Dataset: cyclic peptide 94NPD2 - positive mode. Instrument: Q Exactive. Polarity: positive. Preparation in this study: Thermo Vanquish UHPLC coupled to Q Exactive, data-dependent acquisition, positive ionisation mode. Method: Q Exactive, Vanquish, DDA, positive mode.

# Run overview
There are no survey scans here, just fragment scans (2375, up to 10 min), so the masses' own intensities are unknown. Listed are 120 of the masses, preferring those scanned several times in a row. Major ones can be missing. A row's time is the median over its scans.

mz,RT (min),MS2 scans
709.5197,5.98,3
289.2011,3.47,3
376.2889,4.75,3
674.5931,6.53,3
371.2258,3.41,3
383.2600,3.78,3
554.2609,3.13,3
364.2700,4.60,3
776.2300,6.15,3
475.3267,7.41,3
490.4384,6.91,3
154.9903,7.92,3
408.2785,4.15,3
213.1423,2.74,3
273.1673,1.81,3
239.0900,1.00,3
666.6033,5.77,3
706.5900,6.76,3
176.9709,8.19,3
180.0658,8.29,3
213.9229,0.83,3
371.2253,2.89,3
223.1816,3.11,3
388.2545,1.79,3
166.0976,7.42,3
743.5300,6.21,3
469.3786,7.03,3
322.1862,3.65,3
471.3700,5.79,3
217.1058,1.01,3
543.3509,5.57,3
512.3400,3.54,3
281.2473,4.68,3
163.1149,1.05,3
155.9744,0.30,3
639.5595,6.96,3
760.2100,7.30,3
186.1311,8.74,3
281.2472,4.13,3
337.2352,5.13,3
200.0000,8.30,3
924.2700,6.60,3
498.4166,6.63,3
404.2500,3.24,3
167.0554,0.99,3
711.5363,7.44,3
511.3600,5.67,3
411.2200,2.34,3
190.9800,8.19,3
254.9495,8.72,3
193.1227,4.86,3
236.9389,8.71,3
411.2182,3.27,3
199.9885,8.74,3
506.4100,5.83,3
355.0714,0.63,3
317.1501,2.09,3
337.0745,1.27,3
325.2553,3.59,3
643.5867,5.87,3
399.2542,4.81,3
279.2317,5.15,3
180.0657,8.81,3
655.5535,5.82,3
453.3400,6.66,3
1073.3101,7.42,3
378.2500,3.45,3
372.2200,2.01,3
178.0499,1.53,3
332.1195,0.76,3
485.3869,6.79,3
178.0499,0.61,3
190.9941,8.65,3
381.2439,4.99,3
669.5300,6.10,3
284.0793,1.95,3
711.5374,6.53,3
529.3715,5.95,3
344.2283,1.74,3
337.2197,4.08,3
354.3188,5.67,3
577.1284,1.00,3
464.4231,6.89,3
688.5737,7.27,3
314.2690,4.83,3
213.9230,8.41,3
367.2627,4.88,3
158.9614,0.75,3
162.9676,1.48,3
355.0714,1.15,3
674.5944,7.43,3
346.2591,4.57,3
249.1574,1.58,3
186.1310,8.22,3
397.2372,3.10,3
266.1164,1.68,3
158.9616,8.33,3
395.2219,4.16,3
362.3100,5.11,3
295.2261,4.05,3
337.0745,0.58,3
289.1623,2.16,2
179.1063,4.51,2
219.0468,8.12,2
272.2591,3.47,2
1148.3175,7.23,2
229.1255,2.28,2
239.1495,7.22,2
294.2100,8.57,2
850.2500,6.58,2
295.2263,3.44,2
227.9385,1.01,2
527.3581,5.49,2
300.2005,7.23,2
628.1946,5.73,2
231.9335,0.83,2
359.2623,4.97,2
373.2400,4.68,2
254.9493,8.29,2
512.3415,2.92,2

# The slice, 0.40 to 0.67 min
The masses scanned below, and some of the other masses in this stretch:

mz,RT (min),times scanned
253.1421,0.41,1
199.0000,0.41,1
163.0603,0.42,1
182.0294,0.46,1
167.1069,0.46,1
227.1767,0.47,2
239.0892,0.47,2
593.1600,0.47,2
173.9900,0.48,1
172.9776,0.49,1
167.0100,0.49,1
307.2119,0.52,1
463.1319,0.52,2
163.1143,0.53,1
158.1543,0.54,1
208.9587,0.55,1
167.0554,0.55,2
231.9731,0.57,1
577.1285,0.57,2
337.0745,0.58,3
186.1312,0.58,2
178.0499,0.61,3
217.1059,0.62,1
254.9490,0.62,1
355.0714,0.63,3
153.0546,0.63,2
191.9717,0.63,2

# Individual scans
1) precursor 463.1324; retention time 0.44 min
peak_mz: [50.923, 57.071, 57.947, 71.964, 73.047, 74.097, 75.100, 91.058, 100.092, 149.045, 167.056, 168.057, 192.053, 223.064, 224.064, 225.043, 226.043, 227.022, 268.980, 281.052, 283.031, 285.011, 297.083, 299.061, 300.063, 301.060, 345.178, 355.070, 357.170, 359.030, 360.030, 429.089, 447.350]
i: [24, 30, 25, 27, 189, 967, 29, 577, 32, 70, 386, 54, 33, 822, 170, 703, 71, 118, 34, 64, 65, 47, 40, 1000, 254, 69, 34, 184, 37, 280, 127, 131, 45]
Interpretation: Reads as siloxane background ion.

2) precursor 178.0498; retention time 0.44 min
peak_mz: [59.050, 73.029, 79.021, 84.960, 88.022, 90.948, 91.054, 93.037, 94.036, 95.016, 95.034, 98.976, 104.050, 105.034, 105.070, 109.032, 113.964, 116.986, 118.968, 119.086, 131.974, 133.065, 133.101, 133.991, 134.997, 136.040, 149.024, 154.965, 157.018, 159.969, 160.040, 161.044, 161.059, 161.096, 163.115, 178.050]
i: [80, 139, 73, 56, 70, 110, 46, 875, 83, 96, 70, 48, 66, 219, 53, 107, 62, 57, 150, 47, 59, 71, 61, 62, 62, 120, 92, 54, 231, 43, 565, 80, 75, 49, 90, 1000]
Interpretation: Likely formula C9H7NO3 ([M+H]+, ion C9H8NO3+).

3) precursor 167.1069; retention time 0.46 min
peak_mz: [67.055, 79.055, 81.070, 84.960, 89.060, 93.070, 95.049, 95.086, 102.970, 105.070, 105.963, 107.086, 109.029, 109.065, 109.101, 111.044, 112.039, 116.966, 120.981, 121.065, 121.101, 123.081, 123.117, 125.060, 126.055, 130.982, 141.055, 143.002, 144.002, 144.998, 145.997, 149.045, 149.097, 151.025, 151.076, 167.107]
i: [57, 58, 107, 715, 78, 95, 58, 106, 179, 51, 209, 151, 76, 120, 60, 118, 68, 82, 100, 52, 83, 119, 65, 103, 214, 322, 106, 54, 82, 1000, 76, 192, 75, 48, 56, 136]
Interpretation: Composition C10H15O2+; not identified further. Some main peaks are unassigned, so the spectrum may be mixed.

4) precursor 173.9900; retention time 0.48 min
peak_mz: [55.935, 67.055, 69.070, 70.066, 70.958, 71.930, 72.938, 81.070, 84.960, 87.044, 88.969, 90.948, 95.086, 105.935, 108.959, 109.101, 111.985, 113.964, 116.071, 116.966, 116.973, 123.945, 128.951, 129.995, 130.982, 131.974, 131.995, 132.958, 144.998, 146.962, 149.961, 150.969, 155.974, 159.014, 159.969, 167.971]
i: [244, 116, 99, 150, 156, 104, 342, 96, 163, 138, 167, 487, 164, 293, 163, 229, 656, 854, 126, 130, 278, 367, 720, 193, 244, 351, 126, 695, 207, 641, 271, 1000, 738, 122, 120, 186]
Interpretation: Reads as inorganic or metal-containing ion.

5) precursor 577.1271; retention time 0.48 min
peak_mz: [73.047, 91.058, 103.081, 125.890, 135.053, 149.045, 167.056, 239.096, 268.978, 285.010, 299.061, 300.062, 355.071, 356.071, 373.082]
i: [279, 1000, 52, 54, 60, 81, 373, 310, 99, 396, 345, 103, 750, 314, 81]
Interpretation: Reads as siloxane background ion.

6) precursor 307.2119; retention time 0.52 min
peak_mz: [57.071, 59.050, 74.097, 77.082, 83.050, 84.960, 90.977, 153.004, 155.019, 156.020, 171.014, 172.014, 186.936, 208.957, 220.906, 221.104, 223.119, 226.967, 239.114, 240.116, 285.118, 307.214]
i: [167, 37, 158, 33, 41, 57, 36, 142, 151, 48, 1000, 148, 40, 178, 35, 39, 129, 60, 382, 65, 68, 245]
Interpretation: By mass alone: 74.097 C4H12N+, 57.071 C4H9+.

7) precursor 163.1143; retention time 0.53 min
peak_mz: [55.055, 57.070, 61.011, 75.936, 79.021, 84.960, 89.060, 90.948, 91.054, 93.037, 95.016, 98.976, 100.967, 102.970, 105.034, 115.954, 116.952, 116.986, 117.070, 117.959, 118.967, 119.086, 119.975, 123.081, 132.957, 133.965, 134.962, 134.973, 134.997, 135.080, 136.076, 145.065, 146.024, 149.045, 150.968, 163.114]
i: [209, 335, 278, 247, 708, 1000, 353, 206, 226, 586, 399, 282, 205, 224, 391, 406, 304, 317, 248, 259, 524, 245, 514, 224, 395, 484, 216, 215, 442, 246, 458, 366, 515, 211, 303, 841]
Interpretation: Ion formula probably C8H19OS+. This spectrum alone may not be enough to confirm it. Some main peaks are unassigned, so the spectrum may be mixed.

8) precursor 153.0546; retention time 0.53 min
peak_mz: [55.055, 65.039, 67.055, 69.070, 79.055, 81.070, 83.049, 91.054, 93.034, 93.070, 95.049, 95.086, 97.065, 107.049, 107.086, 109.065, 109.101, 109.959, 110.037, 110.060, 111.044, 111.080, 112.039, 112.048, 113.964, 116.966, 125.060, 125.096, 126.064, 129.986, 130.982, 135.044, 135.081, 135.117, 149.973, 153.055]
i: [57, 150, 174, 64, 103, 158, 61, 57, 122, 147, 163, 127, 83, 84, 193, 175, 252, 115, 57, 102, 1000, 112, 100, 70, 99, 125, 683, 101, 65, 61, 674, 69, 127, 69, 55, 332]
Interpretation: Likely formula C8H8O3 ([M+H]+, ion C8H9O3+).
Candidates for C8H8O3 [M+H]+, with the chance of each:
8% Vanillin, COc1cc(C=O)ccc1O
5% Ortho-Vanillin, COc1cccc(C=O)c1O
87% something else
Peaks:
55.055 C4H7+
65.039 C5H5+
67.055 C5H7+
69.070 C5H9+
79.055 C6H7+
81.070 C6H9+
83.049 C5H7O+
91.054 C7H7+
93.034 C6H5O+
95.049 C6H7O+
97.065 C6H9O+
107.049 C7H7O+
109.065 C7H9O+
111.044 C6H7O2+
125.060 C7H9O2+
135.044 C8H7O2+
153.055 C8H9O3+ (precursor)

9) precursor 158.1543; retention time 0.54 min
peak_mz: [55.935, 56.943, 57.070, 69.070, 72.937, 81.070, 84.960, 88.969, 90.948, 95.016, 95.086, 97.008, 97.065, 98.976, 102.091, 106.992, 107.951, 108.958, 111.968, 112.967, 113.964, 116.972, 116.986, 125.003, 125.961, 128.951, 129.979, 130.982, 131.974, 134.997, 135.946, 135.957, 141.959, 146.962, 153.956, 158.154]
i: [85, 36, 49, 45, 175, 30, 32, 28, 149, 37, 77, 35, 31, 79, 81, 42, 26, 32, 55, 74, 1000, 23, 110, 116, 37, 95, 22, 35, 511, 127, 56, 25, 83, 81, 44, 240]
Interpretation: Ion formula probably C9H20NO+. This spectrum alone may not be enough to confirm it. Some main peaks are unassigned, so the spectrum may be mixed.

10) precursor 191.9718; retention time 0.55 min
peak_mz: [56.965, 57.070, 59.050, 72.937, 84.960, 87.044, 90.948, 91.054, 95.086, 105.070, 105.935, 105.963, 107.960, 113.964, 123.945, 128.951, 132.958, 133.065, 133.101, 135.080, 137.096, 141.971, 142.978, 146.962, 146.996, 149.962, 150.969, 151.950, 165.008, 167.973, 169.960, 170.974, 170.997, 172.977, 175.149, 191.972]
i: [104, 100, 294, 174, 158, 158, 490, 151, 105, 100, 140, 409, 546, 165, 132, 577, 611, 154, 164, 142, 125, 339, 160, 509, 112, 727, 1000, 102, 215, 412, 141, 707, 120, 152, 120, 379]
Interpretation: Reads as inorganic or metal-containing ion.

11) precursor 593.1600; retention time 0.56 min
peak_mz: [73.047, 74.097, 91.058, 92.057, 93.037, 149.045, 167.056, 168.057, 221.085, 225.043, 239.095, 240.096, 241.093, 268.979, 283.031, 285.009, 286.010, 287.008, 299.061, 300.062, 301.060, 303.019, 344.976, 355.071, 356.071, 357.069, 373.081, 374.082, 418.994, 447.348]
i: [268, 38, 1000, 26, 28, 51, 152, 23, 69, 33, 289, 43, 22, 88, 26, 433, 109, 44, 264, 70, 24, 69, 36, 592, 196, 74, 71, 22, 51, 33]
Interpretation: Reads as siloxane background ion.

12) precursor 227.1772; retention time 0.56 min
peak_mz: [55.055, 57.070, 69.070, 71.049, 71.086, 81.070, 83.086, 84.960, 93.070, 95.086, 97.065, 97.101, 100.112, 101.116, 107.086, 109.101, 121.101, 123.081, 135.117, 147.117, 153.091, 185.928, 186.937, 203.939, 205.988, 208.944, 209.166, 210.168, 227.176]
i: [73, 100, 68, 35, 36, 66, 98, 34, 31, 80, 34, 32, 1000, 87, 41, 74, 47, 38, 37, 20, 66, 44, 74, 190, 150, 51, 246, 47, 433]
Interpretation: Likely formula C12H22N2O2 ([M+H]+, ion C12H23N2O2+).
Peaks:
55.055 C4H7+
57.070 C4H9+
69.070 C5H9+
81.070 C6H9+
83.086 C6H11+
95.086 C7H11+
100.112 C6H14N+
107.086 C8H11+
109.101 C8H13+
121.101 C9H13+
153.091 C9H13O2+
209.166 C12H21N2O+
227.176 C12H23N2O2+ (precursor)

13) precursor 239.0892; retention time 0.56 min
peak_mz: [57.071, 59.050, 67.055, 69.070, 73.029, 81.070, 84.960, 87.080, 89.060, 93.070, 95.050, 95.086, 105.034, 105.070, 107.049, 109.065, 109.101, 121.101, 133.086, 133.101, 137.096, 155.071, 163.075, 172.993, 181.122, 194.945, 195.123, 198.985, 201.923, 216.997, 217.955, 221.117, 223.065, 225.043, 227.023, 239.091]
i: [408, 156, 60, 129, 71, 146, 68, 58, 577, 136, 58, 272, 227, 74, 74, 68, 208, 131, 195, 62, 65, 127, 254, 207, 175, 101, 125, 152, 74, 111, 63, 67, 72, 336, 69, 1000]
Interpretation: Ion formula probably C10H16NaO5+.
Peaks:
57.071 C4H9+
59.050 C3H7O+
67.055 C5H7+
69.070 C5H9+
73.029 C3H5O2+
81.070 C6H9+
87.080 C5H11O+
89.060 C4H9O2+
93.070 C7H9+
95.050 C6H7O+
95.086 C7H11+
105.034 C7H5O+
105.070 C8H9+
107.049 C7H7O+
109.065 C7H9O+
109.101 C8H13+
121.101 C9H13+
133.086 C6H13O3+
137.096 C9H13O+
155.071 C8H11O3+
163.075 C10H11O2+
239.091 C10H16NaO5+ (precursor)

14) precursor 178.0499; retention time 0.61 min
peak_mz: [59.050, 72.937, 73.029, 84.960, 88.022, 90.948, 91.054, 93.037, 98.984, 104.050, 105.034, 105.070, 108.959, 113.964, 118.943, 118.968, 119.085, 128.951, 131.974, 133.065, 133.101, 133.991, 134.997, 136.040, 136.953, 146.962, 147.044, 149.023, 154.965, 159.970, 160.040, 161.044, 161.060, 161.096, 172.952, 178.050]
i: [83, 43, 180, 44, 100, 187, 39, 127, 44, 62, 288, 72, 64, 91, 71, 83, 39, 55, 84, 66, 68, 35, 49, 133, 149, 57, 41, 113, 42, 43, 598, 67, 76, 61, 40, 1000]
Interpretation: Likely formula C9H7NO3 ([M+H]+, ion C9H8NO3+).

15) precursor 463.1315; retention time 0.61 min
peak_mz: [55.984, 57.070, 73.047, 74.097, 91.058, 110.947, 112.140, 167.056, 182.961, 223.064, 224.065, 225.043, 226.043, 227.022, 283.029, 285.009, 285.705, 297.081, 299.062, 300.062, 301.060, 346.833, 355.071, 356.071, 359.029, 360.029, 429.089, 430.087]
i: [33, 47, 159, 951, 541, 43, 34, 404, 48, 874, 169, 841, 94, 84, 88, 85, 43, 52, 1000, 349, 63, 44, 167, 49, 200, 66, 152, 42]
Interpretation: Reads as siloxane background ion.

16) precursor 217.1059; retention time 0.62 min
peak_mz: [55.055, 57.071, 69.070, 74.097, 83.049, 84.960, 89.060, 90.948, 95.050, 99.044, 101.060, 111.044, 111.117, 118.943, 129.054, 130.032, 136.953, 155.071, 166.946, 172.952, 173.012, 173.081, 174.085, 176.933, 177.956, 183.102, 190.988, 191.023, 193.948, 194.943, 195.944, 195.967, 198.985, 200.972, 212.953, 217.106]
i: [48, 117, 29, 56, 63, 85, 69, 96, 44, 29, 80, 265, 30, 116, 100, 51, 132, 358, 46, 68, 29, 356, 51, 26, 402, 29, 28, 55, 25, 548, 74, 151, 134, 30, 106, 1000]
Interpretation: Ion formula probably C9H14N4NaO+.

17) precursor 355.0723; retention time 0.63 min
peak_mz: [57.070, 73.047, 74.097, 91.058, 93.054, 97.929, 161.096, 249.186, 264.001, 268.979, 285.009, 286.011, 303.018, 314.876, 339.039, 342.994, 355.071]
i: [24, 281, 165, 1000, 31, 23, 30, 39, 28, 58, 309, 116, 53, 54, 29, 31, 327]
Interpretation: Reads as siloxane background ion.

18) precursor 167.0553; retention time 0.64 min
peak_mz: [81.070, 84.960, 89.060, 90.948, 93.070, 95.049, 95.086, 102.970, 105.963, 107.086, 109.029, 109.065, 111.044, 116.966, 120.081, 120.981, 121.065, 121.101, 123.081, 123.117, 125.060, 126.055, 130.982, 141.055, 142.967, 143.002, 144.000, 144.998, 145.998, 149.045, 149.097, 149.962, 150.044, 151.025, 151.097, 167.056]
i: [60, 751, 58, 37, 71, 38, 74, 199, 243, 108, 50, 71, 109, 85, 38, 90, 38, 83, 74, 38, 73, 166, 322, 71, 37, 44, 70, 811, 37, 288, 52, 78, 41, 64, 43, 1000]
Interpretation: Ion formula probably C6H7N4O2+. This spectrum alone may not be enough to confirm it. Some main peaks are unassigned, so the spectrum may be mixed.

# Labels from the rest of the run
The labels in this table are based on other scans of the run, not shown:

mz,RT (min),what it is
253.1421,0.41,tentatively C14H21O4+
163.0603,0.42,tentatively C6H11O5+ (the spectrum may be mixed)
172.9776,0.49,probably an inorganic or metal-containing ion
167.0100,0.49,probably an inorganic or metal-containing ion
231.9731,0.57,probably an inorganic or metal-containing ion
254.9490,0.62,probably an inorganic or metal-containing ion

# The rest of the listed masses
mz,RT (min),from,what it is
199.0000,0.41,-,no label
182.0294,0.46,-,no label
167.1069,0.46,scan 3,probably C10H15O2+ (the spectrum may be mixed)
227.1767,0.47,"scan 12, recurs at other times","probably C12H22N2O2 [M+H]+ (perhaps background, or a peak's tail)"
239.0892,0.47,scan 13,tentatively C10H16NaO5+
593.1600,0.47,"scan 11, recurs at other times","probably a siloxane background ion (perhaps background, or a peak's tail)"
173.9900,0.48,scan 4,probably an inorganic or metal-containing ion
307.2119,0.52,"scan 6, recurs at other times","no label (perhaps background, or a peak's tail)"
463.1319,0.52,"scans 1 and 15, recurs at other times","probably a siloxane background ion (perhaps background, or a peak's tail)"
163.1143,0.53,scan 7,tentatively C8H19OS+ (the spectrum may be mixed)
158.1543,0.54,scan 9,tentatively C9H20NO+ (the spectrum may be mixed)
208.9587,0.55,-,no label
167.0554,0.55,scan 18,tentatively C6H7N4O2+ (the spectrum may be mixed)
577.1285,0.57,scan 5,probably a siloxane background ion
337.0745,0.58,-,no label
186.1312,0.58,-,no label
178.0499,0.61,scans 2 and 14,probably C9H7NO3 [M+H]+
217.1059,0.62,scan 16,tentatively C9H14N4NaO+
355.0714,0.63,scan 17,probably a siloxane background ion
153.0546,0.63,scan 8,probably C8H8O3 [M+H]+
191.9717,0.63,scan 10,probably an inorganic or metal-containing ion